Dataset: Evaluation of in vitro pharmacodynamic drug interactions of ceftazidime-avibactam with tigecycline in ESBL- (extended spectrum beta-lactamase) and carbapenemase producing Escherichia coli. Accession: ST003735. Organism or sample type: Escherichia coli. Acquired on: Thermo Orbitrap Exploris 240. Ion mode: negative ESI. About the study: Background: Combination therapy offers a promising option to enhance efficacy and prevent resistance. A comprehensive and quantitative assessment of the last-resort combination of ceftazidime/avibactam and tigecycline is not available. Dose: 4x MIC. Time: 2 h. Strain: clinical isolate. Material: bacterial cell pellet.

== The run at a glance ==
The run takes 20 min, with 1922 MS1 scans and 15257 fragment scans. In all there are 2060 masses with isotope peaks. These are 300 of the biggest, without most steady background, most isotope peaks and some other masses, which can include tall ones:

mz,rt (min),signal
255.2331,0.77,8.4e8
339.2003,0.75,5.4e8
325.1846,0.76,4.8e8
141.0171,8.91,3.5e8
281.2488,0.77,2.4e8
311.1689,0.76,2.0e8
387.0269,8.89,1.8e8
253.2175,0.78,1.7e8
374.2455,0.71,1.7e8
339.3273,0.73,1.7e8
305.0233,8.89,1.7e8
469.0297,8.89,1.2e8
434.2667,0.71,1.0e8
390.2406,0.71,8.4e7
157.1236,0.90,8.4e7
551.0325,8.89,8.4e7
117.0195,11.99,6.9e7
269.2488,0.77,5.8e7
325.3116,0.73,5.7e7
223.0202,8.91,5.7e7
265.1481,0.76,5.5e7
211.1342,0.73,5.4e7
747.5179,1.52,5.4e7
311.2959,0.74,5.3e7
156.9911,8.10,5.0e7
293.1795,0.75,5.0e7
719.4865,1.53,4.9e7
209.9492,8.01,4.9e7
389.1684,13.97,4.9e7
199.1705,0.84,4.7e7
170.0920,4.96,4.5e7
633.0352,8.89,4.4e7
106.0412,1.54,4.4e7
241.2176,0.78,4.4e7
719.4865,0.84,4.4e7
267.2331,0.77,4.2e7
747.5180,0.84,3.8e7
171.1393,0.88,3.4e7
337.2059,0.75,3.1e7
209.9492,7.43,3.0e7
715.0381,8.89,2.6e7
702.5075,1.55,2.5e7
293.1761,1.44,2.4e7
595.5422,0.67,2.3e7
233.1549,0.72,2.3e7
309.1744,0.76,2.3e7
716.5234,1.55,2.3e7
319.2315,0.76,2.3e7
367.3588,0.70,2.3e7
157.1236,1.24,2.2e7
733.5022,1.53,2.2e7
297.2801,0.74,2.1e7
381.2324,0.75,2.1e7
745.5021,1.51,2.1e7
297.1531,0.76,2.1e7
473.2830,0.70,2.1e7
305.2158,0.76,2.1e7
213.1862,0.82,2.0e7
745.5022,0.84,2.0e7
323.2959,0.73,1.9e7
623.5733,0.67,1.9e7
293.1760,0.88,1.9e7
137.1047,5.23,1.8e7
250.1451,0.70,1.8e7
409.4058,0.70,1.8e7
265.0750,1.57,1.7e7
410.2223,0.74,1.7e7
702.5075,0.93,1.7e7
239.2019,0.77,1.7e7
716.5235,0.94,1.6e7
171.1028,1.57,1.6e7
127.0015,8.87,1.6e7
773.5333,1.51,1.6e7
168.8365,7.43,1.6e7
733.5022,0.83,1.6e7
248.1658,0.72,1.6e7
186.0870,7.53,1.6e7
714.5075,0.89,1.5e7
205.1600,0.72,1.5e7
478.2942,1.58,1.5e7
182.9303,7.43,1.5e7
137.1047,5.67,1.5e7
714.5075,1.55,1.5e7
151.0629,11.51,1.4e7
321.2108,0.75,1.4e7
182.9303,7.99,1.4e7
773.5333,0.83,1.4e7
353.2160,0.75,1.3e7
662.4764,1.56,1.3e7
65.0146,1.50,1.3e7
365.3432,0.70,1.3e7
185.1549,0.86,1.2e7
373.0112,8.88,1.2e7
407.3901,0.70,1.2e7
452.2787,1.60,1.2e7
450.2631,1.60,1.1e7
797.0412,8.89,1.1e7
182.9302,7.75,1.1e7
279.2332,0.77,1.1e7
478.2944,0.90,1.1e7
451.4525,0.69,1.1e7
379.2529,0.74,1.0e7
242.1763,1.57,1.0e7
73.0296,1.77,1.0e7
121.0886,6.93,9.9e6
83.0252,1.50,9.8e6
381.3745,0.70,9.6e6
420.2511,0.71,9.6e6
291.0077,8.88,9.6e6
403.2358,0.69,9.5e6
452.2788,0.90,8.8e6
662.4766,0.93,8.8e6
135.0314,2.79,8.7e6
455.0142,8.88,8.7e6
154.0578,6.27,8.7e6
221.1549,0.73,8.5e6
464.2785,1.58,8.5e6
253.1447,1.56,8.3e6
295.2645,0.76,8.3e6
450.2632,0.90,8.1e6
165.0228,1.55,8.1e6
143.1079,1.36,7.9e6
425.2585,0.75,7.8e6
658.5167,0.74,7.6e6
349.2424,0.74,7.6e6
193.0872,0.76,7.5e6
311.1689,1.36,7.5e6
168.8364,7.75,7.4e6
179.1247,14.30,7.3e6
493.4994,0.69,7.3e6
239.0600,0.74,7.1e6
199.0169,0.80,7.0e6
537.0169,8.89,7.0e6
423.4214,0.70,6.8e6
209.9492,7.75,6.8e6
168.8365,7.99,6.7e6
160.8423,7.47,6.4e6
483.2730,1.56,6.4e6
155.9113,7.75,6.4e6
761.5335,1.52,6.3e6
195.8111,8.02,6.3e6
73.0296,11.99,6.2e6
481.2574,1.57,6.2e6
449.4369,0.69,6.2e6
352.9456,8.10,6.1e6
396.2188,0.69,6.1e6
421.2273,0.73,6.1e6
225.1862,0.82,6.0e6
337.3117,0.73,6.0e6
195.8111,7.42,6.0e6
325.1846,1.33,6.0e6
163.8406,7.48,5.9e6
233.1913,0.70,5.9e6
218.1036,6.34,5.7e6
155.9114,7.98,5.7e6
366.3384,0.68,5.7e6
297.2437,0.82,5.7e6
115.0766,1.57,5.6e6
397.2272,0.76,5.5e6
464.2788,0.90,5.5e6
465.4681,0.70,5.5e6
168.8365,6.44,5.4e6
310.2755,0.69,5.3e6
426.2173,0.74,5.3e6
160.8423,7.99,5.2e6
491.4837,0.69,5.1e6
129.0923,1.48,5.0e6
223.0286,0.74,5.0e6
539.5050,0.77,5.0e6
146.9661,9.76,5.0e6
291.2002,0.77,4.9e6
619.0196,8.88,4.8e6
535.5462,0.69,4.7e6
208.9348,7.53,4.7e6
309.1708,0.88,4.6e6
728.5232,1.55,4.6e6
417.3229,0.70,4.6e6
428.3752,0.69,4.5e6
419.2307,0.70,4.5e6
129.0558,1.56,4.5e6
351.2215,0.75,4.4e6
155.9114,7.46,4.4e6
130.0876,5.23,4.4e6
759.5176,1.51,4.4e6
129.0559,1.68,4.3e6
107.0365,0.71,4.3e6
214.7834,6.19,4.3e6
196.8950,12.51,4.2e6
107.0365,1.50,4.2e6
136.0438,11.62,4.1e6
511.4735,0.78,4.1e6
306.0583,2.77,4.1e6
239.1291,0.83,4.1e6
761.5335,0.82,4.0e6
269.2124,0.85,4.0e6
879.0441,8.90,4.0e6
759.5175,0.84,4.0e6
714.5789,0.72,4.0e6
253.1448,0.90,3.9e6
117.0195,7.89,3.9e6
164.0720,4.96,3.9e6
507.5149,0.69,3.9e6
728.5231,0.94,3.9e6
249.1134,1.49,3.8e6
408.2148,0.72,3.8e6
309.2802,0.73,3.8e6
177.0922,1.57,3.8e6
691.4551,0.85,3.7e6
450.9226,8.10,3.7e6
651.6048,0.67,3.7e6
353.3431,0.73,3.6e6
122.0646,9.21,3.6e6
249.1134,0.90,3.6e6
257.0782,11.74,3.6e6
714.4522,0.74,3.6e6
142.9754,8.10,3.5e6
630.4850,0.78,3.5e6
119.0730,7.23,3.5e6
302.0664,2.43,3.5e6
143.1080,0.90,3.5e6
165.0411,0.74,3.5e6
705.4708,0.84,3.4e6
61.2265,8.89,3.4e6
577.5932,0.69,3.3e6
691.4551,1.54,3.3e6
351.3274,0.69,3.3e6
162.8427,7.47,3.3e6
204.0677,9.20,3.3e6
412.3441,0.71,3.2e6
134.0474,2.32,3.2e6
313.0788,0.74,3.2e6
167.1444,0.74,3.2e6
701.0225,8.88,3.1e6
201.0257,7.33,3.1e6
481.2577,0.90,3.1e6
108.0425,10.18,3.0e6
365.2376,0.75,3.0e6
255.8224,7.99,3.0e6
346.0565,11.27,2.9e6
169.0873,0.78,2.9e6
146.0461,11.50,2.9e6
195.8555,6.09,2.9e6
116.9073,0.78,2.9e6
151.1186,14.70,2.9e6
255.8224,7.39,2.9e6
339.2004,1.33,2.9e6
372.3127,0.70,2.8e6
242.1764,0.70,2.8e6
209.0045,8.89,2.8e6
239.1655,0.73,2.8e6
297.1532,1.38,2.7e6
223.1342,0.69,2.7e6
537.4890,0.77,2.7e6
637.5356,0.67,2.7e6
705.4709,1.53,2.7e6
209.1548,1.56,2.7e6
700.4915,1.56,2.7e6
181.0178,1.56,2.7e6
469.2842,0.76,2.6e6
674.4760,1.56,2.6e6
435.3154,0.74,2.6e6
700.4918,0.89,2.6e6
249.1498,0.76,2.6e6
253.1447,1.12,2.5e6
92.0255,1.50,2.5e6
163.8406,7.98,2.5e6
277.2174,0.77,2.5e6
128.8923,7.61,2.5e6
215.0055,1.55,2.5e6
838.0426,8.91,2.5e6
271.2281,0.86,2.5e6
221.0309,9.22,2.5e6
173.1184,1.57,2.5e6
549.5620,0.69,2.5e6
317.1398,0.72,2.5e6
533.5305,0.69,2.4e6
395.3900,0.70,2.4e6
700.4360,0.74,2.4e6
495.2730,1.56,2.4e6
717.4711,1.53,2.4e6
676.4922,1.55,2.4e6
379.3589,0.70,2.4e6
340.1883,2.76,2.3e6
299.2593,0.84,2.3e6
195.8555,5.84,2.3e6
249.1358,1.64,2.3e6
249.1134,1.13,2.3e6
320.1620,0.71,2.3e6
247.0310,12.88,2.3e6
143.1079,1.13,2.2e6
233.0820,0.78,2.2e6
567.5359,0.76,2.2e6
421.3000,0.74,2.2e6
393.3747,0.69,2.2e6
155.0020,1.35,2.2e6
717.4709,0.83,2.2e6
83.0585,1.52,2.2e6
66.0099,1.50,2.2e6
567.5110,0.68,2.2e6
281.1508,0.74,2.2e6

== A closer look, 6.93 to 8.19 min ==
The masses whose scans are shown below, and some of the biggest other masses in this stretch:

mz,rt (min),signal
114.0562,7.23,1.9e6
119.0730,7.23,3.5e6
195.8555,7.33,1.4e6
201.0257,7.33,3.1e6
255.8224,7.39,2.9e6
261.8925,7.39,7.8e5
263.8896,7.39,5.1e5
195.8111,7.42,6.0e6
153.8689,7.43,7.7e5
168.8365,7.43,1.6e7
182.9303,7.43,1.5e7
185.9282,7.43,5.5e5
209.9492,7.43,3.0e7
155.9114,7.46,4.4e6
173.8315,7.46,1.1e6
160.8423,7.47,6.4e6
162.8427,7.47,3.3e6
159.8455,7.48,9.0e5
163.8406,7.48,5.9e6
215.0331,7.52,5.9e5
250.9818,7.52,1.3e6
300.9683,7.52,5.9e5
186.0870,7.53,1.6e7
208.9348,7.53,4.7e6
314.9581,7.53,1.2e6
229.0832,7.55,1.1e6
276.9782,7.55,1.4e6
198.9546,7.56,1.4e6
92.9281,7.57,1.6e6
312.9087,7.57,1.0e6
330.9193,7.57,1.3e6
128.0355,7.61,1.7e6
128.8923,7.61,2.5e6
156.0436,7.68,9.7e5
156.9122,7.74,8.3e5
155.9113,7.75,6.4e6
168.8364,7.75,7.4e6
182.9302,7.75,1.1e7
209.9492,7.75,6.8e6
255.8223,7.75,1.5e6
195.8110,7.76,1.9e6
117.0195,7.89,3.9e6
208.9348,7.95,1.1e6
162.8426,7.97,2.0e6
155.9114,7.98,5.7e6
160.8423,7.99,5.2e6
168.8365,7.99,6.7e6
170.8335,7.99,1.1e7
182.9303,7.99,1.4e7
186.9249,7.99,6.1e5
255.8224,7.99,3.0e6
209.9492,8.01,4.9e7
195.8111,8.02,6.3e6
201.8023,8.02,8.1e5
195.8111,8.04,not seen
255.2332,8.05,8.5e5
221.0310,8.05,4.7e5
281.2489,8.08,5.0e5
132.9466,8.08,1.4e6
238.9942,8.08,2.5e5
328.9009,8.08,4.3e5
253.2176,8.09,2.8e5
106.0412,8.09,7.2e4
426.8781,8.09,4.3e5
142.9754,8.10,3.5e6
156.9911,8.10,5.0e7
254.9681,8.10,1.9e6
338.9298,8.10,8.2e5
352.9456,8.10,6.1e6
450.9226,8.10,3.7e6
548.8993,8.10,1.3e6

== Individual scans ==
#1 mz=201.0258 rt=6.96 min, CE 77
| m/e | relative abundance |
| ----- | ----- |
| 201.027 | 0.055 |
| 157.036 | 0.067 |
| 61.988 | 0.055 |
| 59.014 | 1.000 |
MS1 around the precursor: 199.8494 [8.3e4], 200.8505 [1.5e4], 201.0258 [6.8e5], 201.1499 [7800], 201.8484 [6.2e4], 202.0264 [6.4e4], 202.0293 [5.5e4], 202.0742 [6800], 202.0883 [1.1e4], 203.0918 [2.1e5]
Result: Ranked ion formulas (unconfirmed): C5H13O4S2-, score 0.15.

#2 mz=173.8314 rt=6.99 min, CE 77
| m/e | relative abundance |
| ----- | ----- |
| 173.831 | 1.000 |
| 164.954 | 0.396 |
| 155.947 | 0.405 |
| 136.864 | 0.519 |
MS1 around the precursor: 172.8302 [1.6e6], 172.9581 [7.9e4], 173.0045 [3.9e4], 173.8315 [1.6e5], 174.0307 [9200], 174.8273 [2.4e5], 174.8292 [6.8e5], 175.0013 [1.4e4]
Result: Likely inorganic or metal-containing ion. A better scan would help confirm this.

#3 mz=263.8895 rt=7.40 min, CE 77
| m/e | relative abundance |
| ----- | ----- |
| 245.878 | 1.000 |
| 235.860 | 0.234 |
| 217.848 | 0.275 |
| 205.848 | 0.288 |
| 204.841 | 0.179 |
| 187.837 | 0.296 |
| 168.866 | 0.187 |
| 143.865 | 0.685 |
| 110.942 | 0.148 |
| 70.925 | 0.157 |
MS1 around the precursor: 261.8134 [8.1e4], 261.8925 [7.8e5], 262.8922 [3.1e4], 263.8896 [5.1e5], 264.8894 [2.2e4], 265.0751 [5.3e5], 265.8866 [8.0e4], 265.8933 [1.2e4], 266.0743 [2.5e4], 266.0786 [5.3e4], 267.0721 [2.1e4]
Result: Likely inorganic or metal-containing ion.

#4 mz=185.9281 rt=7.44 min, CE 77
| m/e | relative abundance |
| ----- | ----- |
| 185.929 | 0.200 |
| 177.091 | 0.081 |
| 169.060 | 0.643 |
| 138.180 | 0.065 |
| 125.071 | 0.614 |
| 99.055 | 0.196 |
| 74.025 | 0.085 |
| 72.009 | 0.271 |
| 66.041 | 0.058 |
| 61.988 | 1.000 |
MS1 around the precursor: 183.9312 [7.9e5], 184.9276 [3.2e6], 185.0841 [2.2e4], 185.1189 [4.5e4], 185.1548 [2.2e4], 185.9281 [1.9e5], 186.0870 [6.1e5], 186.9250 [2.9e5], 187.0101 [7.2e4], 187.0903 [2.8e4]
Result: Unknown. The spectrum may be mixed.

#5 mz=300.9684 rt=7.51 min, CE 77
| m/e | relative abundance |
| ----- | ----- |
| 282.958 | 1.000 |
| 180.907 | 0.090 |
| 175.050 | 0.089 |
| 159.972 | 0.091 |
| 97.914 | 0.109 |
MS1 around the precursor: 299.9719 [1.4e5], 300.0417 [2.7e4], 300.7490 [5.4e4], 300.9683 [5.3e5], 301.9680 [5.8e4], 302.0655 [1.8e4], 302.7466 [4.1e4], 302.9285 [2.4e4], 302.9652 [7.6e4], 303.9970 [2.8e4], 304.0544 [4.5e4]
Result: Ranked ion formulas (unconfirmed): C12H7Cl2O5-, score 0.25. Precursor loses H2O to 282.958.

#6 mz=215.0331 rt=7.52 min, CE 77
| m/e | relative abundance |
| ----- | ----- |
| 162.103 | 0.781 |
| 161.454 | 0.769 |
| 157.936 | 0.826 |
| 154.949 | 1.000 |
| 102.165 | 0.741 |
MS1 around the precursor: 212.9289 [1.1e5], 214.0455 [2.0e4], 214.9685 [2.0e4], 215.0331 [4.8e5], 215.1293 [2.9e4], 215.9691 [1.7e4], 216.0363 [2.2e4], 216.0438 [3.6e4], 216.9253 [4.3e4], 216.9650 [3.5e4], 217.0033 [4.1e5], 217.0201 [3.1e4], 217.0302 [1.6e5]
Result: Ion formula probably C5H12O7P-. Some main peaks are unassigned, so the spectrum may be mixed.

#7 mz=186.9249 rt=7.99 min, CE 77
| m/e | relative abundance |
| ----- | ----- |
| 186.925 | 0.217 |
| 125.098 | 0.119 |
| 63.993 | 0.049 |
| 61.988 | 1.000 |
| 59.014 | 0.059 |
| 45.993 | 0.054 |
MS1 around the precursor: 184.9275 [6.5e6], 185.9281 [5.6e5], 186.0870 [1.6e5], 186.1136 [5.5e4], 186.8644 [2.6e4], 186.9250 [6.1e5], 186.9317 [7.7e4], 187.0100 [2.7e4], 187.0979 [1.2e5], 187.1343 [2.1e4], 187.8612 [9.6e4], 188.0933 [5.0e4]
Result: Not annotated.

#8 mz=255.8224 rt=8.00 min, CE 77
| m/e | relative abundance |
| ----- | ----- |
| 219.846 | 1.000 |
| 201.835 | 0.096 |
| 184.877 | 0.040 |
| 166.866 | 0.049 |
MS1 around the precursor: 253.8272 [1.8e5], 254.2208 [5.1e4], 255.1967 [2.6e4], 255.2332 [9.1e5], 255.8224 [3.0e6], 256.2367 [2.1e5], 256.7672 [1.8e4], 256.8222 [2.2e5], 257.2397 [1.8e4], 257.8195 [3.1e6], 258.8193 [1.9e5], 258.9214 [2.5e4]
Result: Likely inorganic or metal-containing ion.

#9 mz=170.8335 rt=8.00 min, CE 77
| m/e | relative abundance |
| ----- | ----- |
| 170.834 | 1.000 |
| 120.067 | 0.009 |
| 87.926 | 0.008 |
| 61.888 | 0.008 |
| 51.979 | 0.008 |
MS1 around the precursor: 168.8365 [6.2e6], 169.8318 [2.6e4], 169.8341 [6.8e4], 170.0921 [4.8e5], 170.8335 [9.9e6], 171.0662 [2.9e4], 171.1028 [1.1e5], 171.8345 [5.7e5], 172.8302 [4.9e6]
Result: Likely inorganic or metal-containing ion.

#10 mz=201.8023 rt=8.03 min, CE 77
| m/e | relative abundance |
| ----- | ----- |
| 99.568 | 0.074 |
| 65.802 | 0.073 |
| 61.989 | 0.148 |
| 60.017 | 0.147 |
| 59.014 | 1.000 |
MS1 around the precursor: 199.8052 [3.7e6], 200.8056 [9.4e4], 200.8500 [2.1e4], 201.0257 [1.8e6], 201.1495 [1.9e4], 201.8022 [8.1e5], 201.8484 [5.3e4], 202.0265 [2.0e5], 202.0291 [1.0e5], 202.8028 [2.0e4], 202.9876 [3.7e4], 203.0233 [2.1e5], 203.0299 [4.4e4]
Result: Likely inorganic or metal-containing ion. A better scan would help confirm this.

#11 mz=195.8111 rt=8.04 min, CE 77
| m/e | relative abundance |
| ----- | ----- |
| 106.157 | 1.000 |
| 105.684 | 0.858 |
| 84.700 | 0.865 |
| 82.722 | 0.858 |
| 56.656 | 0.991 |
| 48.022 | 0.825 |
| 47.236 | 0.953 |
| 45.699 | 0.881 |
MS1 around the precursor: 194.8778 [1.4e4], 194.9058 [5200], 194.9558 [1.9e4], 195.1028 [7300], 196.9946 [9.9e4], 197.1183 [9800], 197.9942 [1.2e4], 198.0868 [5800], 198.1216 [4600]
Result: Likely inorganic or metal-containing ion. A better scan would help confirm this.

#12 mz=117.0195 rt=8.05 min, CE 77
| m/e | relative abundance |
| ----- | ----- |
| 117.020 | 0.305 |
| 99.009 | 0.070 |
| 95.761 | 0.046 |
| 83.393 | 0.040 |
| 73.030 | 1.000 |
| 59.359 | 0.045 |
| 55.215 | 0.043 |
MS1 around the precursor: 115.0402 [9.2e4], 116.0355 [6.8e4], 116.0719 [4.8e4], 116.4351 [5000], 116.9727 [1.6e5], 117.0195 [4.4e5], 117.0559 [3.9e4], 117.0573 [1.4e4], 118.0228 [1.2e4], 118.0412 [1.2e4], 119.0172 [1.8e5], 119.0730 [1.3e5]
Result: [M-H]- of C4H6O4; best candidate, uncertain: Succinic acid, O=C(O)CCC(=O)O.
Structure candidates for C4H6O4 [M-H]-, most likely first:
Succinic acid, O=C(O)CCC(=O)O 0.50
other 0.50
Assigned peaks:
73.030 C3H5O2-
99.009 C4H3O3-
117.020 C4H5O4- precursor

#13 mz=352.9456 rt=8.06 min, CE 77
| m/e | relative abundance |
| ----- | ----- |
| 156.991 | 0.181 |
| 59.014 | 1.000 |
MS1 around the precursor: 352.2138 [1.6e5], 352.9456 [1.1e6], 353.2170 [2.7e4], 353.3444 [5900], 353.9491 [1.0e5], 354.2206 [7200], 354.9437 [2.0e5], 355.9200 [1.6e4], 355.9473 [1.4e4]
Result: Reads as salt cluster ion (C6H12O10PK2-). A better scan would help confirm this.

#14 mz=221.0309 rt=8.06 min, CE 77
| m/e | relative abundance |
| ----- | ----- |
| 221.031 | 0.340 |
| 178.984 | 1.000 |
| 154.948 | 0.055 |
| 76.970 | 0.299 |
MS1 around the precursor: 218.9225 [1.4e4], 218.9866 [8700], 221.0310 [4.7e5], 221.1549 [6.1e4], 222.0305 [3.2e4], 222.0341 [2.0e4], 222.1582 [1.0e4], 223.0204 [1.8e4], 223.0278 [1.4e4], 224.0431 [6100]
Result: Likely inorganic or metal-containing ion.

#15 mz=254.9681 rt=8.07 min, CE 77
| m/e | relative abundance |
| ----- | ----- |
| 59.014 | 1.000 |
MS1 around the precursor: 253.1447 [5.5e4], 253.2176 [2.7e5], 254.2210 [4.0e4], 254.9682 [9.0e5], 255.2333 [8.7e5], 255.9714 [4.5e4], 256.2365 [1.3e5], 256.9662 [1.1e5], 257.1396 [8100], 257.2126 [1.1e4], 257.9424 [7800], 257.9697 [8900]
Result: Reads as salt cluster ion (C6H9O6K2-).

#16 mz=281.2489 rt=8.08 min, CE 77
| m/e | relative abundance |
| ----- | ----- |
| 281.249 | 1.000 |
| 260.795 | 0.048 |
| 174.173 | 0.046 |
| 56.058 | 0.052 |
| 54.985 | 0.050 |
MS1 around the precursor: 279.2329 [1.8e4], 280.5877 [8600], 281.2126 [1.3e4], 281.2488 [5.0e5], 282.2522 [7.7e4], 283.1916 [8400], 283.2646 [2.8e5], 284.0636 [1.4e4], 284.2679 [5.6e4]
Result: The ion is C18H33O2-.

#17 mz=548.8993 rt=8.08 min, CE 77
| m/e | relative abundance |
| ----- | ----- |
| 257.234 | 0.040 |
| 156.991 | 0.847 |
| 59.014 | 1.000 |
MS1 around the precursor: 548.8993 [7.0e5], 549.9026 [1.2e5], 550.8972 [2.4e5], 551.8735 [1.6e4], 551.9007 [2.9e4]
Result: Reads as salt cluster ion (C6H12O18P2Na5-). A better scan would help confirm this.

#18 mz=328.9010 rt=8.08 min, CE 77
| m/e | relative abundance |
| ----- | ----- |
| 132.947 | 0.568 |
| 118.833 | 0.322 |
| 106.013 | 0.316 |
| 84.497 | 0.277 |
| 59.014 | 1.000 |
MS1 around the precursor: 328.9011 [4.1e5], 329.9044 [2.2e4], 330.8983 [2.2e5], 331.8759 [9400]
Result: Reads as salt cluster ion (C4H9O8ClPK2-). A better scan would help confirm this.

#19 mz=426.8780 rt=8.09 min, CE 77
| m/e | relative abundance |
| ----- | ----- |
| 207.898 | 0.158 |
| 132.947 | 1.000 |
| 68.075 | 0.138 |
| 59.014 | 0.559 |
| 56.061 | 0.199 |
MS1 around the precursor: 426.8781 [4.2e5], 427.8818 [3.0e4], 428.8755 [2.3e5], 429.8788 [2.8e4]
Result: Ion formula probably C16H6BrCl2O5-. A better scan would help confirm this.

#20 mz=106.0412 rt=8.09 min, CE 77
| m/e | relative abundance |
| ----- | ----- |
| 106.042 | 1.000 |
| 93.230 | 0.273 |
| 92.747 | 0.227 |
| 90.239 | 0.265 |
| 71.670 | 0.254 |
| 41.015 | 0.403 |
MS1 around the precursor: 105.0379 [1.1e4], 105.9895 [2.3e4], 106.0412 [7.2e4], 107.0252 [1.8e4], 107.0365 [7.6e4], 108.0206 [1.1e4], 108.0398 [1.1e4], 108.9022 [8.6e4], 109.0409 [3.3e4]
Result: The ion is C5H4N3-. A better scan would help confirm this.

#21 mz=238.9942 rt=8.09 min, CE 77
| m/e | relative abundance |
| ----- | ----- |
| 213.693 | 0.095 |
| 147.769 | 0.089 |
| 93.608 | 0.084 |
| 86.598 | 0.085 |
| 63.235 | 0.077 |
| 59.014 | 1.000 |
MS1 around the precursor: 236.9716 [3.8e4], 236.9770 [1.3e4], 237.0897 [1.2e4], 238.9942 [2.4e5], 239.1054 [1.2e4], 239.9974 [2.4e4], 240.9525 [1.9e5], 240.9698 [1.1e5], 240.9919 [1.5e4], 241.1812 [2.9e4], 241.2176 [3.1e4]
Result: Reads as salt cluster ion (C4H9O8PNa-). A better scan would help confirm this.

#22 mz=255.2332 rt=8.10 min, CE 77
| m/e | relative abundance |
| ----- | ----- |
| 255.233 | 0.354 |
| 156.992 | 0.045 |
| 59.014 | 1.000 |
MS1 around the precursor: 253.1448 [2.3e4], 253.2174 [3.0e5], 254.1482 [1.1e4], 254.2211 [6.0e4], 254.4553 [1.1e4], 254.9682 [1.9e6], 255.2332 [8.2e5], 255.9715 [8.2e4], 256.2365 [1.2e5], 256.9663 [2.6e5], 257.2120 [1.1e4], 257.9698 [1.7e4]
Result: C16H31O2-; most likely C16H32O2 as [M-H]-. No structure assigned. The spectrum may be mixed.
Structure candidates for C16H32O2 [M-H]-, most likely first:
Tetradecyl acetate, CCCCCCCCCCCCCCOC(C)=O 0.28
tetradecan-7-yl acetate, CCCCCCCC(CCCCCC)OC(C)=O 0.03
tetradecan-2-yl acetate, CCCCCCCCCCCCC(C)OC(C)=O 0.03
tetradecan-6-yl acetate, CCCCCCCCC(CCCCC)OC(C)=O 0.03
other 0.63
Assigned peaks:
59.014 C2H3O2-
255.233 C16H31O2- precursor

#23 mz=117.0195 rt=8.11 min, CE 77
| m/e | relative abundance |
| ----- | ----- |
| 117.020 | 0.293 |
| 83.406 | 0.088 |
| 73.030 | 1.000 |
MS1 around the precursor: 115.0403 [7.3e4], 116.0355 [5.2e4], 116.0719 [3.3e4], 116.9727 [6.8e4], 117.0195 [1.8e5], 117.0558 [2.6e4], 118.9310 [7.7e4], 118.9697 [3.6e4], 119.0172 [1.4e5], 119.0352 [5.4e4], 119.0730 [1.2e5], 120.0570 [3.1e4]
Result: The ion is C4H5O4-. A better scan would help confirm this.
Assigned peaks:
73.030 C3H5O2-
117.020 C4H5O4- precursor

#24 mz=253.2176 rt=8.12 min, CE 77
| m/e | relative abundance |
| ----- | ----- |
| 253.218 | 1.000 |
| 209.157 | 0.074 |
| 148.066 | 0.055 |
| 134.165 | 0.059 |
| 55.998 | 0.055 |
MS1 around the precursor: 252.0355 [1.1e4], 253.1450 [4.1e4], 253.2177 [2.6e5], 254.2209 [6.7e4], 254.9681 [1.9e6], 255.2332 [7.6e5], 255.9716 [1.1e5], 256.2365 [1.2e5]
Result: C16H29O2-; most likely C16H30O2 as [M-H]-. No structure assigned.

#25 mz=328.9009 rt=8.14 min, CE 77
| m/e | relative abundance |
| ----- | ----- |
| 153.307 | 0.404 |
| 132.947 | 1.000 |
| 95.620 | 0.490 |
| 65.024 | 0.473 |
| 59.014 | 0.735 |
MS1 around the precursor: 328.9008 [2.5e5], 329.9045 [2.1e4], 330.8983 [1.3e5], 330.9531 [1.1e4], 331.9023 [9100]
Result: Reads as salt cluster ion (C4H9O8ClPK2-). A better scan would help confirm this.

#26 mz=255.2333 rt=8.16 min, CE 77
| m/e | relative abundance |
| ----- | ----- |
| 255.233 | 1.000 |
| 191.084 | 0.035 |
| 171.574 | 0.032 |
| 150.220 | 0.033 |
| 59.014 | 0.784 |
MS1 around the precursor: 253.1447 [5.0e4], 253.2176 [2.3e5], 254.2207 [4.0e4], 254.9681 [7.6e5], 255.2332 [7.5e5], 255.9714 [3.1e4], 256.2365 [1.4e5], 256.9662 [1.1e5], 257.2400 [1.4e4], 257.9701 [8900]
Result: C16H31O2-; most likely C16H32O2 as [M-H]-. No structure assigned. A better scan would help confirm this. The spectrum may be mixed.
Structure candidates for C16H32O2 [M-H]-, most likely first:
Tetradecyl acetate, CCCCCCCCCCCCCCOC(C)=O 0.26
tetradecan-2-yl acetate, CCCCCCCCCCCCC(C)OC(C)=O 0.03
other 0.71
Assigned peaks:
59.014 C2H3O2-
255.233 C16H31O2- precursor

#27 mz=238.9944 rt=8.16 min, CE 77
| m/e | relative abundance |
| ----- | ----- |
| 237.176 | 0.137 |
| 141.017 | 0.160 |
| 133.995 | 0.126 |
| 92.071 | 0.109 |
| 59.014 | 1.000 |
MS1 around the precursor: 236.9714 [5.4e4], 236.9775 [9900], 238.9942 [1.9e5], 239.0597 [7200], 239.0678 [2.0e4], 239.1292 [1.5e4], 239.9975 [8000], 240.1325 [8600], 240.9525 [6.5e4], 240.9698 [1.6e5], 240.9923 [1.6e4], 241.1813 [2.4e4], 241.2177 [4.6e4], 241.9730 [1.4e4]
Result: Reads as salt cluster ion (C4H9O8PNa-). A better scan would help confirm this.

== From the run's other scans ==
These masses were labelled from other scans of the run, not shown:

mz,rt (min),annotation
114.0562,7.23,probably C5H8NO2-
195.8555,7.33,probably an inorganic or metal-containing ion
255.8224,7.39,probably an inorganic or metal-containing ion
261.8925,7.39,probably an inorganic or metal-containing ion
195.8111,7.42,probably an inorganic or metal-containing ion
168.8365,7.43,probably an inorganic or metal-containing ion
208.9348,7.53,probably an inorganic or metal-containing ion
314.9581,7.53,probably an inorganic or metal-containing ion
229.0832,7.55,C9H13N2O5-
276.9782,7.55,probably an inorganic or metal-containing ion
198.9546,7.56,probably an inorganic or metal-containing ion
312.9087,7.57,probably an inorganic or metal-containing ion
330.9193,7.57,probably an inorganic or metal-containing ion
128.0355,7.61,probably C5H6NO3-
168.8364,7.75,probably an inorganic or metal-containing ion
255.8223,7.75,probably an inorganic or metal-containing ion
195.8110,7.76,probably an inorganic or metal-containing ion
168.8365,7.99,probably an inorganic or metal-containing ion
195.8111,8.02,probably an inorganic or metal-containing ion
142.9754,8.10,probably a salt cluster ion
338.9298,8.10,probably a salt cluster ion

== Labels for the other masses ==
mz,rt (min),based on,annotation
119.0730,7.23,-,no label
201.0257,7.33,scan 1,no label
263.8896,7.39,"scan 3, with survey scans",probably an isotope peak of 261.8925
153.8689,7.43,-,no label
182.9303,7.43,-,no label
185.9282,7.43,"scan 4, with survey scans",probably an isotope peak of 182.9303
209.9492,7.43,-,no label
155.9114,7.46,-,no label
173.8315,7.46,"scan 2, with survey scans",probably an isotope peak of 170.8335
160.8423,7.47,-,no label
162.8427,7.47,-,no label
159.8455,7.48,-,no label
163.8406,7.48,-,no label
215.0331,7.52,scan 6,tentatively C5H12O7P- (the spectrum may be mixed)
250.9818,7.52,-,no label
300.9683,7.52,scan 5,no label
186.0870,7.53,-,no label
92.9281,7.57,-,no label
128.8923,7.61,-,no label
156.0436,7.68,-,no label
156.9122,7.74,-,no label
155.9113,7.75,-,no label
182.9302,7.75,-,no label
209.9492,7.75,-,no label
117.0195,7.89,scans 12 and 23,"tentatively Succinic acid, C4H6O4 [M-H]-"
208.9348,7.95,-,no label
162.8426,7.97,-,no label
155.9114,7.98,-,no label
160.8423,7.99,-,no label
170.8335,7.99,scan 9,probably an inorganic or metal-containing ion
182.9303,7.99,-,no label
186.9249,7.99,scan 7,no label
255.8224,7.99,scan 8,probably an inorganic or metal-containing ion
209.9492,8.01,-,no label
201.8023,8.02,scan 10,probably an inorganic or metal-containing ion
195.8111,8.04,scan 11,"probably an inorganic or metal-containing ion (not in the survey scan, so doubtful)"
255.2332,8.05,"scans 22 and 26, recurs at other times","probably C16H32O2 [M-H]- (the spectrum may be mixed) (perhaps background, or a peak's tail)"
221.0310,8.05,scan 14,probably an inorganic or metal-containing ion
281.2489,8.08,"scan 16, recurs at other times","probably C18H33O2- (perhaps background, or a peak's tail)"
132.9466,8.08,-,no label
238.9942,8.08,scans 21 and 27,probably a salt cluster ion
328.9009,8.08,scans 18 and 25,probably a salt cluster ion
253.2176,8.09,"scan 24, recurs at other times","probably C16H30O2 [M-H]- (perhaps background, or a peak's tail)"
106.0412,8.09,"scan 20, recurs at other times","probably C5H4N3- (perhaps background, or a peak's tail)"
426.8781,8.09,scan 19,tentatively C16H6BrCl2O5-
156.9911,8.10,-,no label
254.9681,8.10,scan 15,probably a salt cluster ion
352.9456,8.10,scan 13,probably a salt cluster ion
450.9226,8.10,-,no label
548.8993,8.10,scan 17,probably a salt cluster ion